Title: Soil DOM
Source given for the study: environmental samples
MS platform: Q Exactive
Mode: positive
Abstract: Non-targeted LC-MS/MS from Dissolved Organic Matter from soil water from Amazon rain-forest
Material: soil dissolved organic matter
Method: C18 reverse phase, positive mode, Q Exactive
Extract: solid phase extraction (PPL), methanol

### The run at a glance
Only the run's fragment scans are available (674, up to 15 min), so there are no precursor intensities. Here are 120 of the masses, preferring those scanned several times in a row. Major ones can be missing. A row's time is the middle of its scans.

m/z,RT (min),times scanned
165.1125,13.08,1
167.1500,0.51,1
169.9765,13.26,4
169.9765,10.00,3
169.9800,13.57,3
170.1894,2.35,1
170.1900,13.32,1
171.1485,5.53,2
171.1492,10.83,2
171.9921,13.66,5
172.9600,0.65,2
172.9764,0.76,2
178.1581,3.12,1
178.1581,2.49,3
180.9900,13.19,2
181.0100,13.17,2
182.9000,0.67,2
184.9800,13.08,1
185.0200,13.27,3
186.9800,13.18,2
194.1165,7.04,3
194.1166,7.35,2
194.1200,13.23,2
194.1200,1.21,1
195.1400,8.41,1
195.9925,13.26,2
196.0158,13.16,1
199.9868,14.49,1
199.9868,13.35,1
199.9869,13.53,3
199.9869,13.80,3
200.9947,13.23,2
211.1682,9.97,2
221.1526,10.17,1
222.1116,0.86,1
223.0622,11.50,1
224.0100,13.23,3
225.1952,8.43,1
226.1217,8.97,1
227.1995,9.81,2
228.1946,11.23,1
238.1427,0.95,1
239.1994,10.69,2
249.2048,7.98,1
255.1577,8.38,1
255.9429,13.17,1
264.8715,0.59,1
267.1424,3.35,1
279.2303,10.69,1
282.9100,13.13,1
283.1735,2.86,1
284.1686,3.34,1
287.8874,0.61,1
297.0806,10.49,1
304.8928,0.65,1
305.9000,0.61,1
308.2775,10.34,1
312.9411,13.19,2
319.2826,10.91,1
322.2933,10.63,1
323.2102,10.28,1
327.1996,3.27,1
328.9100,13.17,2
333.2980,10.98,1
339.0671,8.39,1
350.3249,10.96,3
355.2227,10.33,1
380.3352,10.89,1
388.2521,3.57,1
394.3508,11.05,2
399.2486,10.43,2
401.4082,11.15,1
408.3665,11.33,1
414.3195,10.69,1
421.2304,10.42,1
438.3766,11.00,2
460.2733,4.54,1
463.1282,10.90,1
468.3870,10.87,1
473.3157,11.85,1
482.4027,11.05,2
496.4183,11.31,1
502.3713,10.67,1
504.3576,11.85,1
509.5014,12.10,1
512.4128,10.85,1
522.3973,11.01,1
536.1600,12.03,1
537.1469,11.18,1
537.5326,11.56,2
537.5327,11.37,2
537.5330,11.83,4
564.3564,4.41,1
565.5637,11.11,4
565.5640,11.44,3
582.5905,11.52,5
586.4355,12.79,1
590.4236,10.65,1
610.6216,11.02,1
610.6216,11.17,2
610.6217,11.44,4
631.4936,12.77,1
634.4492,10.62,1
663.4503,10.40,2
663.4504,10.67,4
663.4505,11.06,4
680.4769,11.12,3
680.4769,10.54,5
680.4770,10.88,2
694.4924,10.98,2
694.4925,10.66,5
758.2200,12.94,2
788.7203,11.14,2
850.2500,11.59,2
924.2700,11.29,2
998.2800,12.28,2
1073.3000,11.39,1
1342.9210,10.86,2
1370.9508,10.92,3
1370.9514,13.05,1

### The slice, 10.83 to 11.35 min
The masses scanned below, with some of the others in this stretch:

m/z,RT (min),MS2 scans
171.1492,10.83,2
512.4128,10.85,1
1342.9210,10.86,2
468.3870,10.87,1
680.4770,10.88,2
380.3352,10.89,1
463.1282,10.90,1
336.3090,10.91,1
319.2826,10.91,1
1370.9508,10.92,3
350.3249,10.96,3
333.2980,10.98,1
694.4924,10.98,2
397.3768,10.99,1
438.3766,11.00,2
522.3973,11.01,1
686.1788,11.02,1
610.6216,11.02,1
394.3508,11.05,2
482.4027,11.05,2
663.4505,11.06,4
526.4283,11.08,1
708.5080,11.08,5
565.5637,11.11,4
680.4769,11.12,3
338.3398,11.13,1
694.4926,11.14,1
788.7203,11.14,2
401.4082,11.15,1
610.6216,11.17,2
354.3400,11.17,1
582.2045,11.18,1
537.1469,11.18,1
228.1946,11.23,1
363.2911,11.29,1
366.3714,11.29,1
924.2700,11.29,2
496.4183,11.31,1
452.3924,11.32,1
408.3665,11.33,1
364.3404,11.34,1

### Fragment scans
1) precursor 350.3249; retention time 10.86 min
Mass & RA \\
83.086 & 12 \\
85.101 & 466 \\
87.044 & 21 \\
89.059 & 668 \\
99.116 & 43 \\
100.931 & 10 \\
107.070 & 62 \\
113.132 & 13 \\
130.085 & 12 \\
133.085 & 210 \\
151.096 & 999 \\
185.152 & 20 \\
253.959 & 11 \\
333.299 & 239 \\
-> Tentatively 2-[2-(2-tridecoxyethoxy)ethoxy]ethanol, CCCCCCCCCCCCCOCCOCCOCCO or a related isomer (C19H40O4, [M+NH4]+). Likely class: Organooxygen compounds.
Fragment ions: 85.101: C6H13+ | 99.116: C7H15+ | 107.070: C4H11O3+ | 151.096: C6H15O4+ | 333.299: C19H41O4+ (NH3 lost)

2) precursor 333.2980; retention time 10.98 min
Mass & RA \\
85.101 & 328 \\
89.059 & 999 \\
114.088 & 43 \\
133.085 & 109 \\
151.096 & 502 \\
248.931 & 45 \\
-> Appears at about the same time as scan 1, and together they fit one molecule, C19H40O4, as [M+NH4]+ there and [M+H]+ here. Tentatively 2-[2-(2-tridecoxyethoxy)ethoxy]ethanol, CCCCCCCCCCCCCOCCOCCOCCO or a related isomer (C19H40O4, [M+H]+). Likely class: Organooxygen compounds.
Fragment ions: 85.101: C6H13+ | 151.096: C6H15O4+

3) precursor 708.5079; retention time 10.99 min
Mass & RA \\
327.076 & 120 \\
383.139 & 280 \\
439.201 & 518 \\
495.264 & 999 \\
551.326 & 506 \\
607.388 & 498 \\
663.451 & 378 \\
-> Losses from the precursor: C2H7N to 663.451. Formula candidates: C44H71NO4P+, score 0.18. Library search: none.

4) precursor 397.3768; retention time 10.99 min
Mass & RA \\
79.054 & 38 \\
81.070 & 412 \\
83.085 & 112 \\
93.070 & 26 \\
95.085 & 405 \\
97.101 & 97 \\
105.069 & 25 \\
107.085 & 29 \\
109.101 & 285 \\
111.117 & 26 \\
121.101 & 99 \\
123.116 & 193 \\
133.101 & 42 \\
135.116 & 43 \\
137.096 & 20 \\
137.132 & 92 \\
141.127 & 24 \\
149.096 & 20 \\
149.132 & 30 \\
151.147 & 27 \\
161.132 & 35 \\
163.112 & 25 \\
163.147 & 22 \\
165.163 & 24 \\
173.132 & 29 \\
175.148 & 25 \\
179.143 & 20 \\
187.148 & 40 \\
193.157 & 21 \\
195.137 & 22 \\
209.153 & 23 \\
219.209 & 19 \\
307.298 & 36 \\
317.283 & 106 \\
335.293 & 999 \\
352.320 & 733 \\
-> Losses from the precursor: C2H7N to 352.320. Formula candidates: C24H49N2O2+, score 0.34. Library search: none.

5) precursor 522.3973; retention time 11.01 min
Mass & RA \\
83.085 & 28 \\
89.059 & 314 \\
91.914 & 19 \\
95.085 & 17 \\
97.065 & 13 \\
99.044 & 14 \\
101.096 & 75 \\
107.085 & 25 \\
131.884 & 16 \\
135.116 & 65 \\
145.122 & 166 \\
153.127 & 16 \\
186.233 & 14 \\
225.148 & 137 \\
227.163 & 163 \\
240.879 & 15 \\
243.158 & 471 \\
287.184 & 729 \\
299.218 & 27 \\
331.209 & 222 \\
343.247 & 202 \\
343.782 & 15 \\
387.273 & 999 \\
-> Ion formula probably C27H56NO8+.
Fragment ions: 101.096: C6H13O+ | 135.116: C10H15+ | 145.122: C8H17O2+ | 225.148: C13H21O3+ | 227.163: C13H23O3+ | 243.158: C13H23O4+ | 287.184: C15H27O5+
Candidates for C27H52O8 [M+NH4]+, with the chance of each: bis[2-(2-butoxyethoxy)ethyl] undecanedioate, CCCCOCCOCCOC(=O)CCCCCCCCCC(=O)OCCOCCOCCCC: 0.11 | not listed: 0.89

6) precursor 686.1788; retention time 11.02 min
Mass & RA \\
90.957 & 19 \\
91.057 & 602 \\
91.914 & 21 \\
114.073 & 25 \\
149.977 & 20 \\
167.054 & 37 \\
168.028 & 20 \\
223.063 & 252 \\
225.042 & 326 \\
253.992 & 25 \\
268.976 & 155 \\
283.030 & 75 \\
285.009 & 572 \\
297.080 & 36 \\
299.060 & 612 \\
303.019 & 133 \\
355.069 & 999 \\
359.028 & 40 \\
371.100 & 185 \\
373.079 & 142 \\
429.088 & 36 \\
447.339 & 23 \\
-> Reads as siloxane background ion.

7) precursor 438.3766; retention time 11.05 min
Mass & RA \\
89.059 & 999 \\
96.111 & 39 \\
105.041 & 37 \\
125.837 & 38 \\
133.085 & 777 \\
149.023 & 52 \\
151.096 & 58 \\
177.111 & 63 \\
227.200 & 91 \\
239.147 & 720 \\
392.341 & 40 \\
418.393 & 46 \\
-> C23H52NO6+; most likely C23H48O6 as [M+NH4]+. No structure assigned. Likely class: Organooxygen compounds.
Fragment ions: 151.096: C6H15O4+ | 227.200: C14H27O2+ | 239.147: C10H23O6+
Candidates for C23H48O6 [M+NH4]+, with the chance of each: 2-[2-[2-[2-(2-tridecoxyethoxy)ethoxy]ethoxy]ethoxy]ethanol, CCCCCCCCCCCCCOCCOCCOCCOCCOCCO: 0.13 | CCCCCCCCCCCC(C)OCCOCCOCCOCCOCCO (in silico): 0.08 | CCCCCCCC(CCCCC)OCCOCCOCCOCCOCCO: 0.03 | not listed: 0.76

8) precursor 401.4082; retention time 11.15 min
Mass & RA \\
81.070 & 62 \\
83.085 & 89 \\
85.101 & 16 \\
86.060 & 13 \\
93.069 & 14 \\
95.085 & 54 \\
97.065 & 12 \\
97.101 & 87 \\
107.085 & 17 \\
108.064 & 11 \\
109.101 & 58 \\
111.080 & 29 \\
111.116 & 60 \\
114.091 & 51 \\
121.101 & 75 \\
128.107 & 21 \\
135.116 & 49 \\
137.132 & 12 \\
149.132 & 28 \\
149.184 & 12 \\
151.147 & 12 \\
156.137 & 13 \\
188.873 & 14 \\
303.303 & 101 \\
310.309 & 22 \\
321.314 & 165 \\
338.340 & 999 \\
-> Ion formula probably C24H53N2O2+.
Fragment ions: 81.070: C6H9+ | 83.085: C6H11+ | 95.085: C7H11+ | 97.101: C7H13+ | 109.101: C8H13+ | 111.116: C8H15+ | 114.091: C6H12NO+ | 121.101: C9H13+ | 135.116: C10H15+ | 338.340: C22H44NO+

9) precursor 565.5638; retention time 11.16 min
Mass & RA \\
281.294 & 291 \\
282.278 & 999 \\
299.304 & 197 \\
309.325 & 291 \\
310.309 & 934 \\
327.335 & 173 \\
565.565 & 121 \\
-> Likely N-[2-(hexadecanoylamino)ethyl]octadecanamide, CCCCCCCCCCCCCCCCCC(=O)NCCNC(=O)CCCCCCCCCCCCCCC or a close isomer (C36H72N2O2, [M+H]+). Likely class: Fatty Acyls.
Fragment ions: 281.294: C18H37N2+ | 282.278: C18H36NO+ | 299.304: C18H39N2O+ | 309.325: C20H41N2+ | 310.309: C20H40NO+ | 327.335: C20H43N2O+ | 565.565: C36H73N2O2+ (precursor)

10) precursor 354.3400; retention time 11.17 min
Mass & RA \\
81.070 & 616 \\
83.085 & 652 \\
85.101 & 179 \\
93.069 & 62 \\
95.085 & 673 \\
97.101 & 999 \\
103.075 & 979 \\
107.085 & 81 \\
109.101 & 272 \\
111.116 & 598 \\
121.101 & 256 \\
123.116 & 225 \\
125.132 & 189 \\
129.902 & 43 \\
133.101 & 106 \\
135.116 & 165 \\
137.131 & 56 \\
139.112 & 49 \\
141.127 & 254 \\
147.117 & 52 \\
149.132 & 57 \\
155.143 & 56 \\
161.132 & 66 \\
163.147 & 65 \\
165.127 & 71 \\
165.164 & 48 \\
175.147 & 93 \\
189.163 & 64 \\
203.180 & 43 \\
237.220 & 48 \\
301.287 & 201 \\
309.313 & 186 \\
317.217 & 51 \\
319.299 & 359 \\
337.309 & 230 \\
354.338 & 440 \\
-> Formula: undetermined. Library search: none.

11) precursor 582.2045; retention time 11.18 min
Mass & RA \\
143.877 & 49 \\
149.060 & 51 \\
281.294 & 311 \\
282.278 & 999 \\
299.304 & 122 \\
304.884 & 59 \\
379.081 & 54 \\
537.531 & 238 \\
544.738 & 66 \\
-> Reads as siloxane background ion. This scan alone may not settle the call.

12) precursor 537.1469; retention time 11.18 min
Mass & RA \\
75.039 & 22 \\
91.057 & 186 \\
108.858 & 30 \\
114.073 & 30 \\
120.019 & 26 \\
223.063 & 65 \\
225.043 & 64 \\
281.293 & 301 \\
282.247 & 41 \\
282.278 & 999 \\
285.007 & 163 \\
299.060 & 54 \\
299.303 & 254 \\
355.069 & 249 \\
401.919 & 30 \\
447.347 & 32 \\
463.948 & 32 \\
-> Reads as siloxane background ion.

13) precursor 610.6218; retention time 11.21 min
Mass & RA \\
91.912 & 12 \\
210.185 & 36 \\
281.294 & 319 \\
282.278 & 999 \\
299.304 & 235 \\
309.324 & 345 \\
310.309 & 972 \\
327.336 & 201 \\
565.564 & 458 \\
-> Losses from the precursor: C2H7N to 565.564. Formula candidates: C38H80N3O2+, score 0.87. If right, neutral C38H79N3O2, [M+H]+. Under C38H80N3O2+: fragments: 565.564 C36H73N2O2+, 327.336 C20H43N2O+, 310.309 C20H40NO+, 309.324 C20H41N2+, 299.304 C18H39N2O+, 282.278 C18H36NO+, 281.294 C18H37N2+. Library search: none.

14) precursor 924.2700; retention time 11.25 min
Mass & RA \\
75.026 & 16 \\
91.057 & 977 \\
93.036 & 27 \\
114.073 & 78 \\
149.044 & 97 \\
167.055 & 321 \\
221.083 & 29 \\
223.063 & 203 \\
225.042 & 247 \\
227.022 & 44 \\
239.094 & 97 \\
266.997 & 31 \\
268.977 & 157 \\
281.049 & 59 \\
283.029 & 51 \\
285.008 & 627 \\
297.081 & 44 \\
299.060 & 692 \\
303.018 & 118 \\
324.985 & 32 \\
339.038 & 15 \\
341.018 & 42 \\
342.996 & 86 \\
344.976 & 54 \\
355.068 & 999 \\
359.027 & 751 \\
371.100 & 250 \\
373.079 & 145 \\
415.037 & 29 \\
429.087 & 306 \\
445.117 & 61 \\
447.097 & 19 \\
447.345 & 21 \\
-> Reads as siloxane background ion.

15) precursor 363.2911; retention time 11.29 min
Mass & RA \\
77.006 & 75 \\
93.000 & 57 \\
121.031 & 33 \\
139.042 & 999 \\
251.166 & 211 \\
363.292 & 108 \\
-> Formula candidates: C20H43O3S+, score 0.80. If right, neutral C20H42O3S, [M+H]+. Under C20H43O3S+: fragment formulas: 251.166 C12H27O3S+, 139.042 C4H11O3S+, 93.000 C2H5O2S+, 77.006 C2H5OS+. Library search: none.

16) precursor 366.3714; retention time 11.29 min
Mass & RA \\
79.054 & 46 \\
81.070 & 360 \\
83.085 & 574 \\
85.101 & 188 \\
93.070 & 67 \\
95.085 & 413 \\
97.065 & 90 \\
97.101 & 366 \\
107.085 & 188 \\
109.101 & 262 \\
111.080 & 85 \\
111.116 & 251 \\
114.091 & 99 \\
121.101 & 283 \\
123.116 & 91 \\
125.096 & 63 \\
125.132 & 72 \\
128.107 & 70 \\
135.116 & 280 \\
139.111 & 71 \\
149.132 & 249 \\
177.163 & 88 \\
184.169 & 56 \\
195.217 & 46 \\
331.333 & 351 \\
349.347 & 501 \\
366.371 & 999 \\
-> C24H48NO+; most likely C24H47NO as [M+H]+. No structure assigned. Likely class: Fatty Acyls.
Fragment ions: 79.054: C6H7+ | 81.070: C6H9+ | 83.085: C6H11+ | 85.101: C6H13+ | 93.070: C7H9+ | 95.085: C7H11+ | 97.065: C6H9O+ | 97.101: C7H13+ | 107.085: C8H11+ | 109.101: C8H13+ | 111.080: C7H11O+ | 111.116: C8H15+ | 114.091: C6H12NO+ | 121.101: C9H13+ | 123.116: C9H15+ | 125.096: C8H13O+ | 125.132: C9H17+ | 128.107: C7H14NO+ | 135.116: C10H15+ | 139.111: C9H15O+ | 149.132: C11H17+ | 177.163: C13H21+ | 184.169: C11H22NO+ | 366.371: C24H48NO+ (precursor)

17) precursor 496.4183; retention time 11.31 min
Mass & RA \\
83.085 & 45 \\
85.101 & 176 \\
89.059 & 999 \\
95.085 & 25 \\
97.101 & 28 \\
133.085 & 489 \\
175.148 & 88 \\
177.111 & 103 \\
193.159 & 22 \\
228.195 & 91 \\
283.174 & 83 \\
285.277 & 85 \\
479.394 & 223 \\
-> Tentatively 3,6,9,12,15,18-Hexaoxadotriacontan-1-ol, CCCCCCCCCCCCCCOCCOCCOCCOCCOCCOCCO or a related isomer (C26H54O7, [M+NH4]+). Likely class: Organooxygen compounds.
Fragment ions: 83.085: C6H11+ | 85.101: C6H13+ | 175.148: C13H19+ | 228.195: C13H26NO2+ | 283.174: C12H27O7+

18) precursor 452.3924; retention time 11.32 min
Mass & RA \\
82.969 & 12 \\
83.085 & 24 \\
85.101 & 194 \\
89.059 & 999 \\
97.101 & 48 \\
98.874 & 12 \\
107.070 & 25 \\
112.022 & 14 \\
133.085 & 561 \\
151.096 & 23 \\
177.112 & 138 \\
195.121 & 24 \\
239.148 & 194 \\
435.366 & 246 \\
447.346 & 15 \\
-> Likely CCCCCCCCCCCCCCOCCOCCOCCOCCOCCO or a close isomer (C24H50O6, [M+NH4]+). Likely class: Organooxygen compounds.
Fragment ions: 85.101: C6H13+ | 97.101: C7H13+ | 239.148: C10H23O6+ | 435.366: C24H51O6+ (NH3 lost)

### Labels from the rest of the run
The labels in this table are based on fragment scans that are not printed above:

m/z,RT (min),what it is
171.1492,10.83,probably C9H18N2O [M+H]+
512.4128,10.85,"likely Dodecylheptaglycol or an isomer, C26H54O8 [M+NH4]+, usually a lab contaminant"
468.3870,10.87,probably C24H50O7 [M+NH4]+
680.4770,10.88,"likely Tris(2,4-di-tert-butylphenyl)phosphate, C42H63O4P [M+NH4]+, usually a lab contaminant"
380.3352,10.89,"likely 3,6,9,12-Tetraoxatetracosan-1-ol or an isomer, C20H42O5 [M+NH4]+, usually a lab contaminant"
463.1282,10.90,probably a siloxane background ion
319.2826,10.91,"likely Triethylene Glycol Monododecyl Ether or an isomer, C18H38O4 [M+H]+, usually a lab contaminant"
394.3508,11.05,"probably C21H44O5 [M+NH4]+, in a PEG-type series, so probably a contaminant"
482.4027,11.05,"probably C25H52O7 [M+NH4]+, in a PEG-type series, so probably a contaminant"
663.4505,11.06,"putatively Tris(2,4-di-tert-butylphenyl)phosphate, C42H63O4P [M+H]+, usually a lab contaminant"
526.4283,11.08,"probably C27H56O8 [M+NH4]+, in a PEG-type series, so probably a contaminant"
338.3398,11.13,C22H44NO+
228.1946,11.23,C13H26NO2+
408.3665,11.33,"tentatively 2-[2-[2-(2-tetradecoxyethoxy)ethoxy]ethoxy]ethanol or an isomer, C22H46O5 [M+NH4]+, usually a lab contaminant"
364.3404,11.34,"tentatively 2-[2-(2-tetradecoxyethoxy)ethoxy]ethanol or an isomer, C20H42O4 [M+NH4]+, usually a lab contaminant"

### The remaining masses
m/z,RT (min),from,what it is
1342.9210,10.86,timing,"probably [2M+NH4]+ of the molecule that gives 680.4770 (likely Tris(2,4-di-tert-butylphenyl)phosphate), usually a lab contaminant"
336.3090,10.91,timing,"probably [M+NH4]+ of the molecule that gives 319.2826 (likely Triethylene Glycol Monododecyl Ether or an isomer), usually a lab contaminant"
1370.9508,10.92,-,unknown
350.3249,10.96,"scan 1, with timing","probably [M+NH4]+ of the molecule that gives 333.2980 (tentatively 2-[2-(2-tridecoxyethoxy)ethoxy]ethanol or an isomer), usually a lab contaminant"
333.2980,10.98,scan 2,"tentatively 2-[2-(2-tridecoxyethoxy)ethoxy]ethanol or an isomer, C19H40O4 [M+H]+, usually a lab contaminant"
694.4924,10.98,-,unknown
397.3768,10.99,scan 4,unknown
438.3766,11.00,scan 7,"probably C23H48O6 [M+NH4]+, in a PEG-type series, so probably a contaminant"
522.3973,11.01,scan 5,tentatively C27H56NO8+
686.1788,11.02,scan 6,probably a siloxane background ion
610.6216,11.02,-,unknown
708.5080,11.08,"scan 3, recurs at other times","unknown (perhaps background, or a peak's tail)"
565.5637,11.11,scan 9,"likely N-[2-(hexadecanoylamino)ethyl]octadecanamide or an isomer, C36H72N2O2 [M+H]+, usually a lab contaminant"
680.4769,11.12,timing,"probably [M+NH4]+ of the molecule that gives 663.4505 (putatively Tris(2,4-di-tert-butylphenyl)phosphate), usually a lab contaminant"
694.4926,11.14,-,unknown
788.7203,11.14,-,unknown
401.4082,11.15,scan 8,tentatively C24H53N2O2+
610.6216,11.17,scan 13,unknown
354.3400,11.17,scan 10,unknown
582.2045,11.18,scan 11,probably a siloxane background ion
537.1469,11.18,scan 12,probably a siloxane background ion
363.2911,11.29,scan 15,unknown
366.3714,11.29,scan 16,probably C24H47NO [M+H]+
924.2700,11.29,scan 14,probably a siloxane background ion
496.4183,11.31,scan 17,"tentatively 3,6,9,12,15,18-Hexaoxadotriacontan-1-ol or an isomer, C26H54O7 [M+NH4]+, usually a lab contaminant"
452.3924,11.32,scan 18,"likely CCCCCCCCCCCCCCOCCOCCOCCOCCOCCO or an isomer, C24H50O6 [M+NH4]+, usually a lab contaminant"

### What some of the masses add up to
- At 10.88 min, 2 masses probably come from one molecule, likely Tris(2,4-di-tert-butylphenyl)phosphate (C42H63O4P), usually a lab contaminant: 680.4770 [M+NH4]+ and 1342.9210 [2M+NH4]+.
- At 10.91 min, 2 masses probably come from one molecule, likely Triethylene Glycol Monododecyl Ether or an isomer (C18H38O4), usually a lab contaminant: 319.2826 [M+H]+ and 336.3090 [M+NH4]+.
- At 10.98 min, 2 masses probably come from one molecule, tentatively 2-[2-(2-tridecoxyethoxy)ethoxy]ethanol or an isomer (C19H40O4), usually a lab contaminant: 333.2980 [M+H]+ and 350.3249 [M+NH4]+.
- At 11.06 min, 2 masses probably come from one molecule, putatively Tris(2,4-di-tert-butylphenyl)phosphate (C42H63O4P), usually a lab contaminant: 663.4505 [M+H]+ and 680.4769 [M+NH4]+.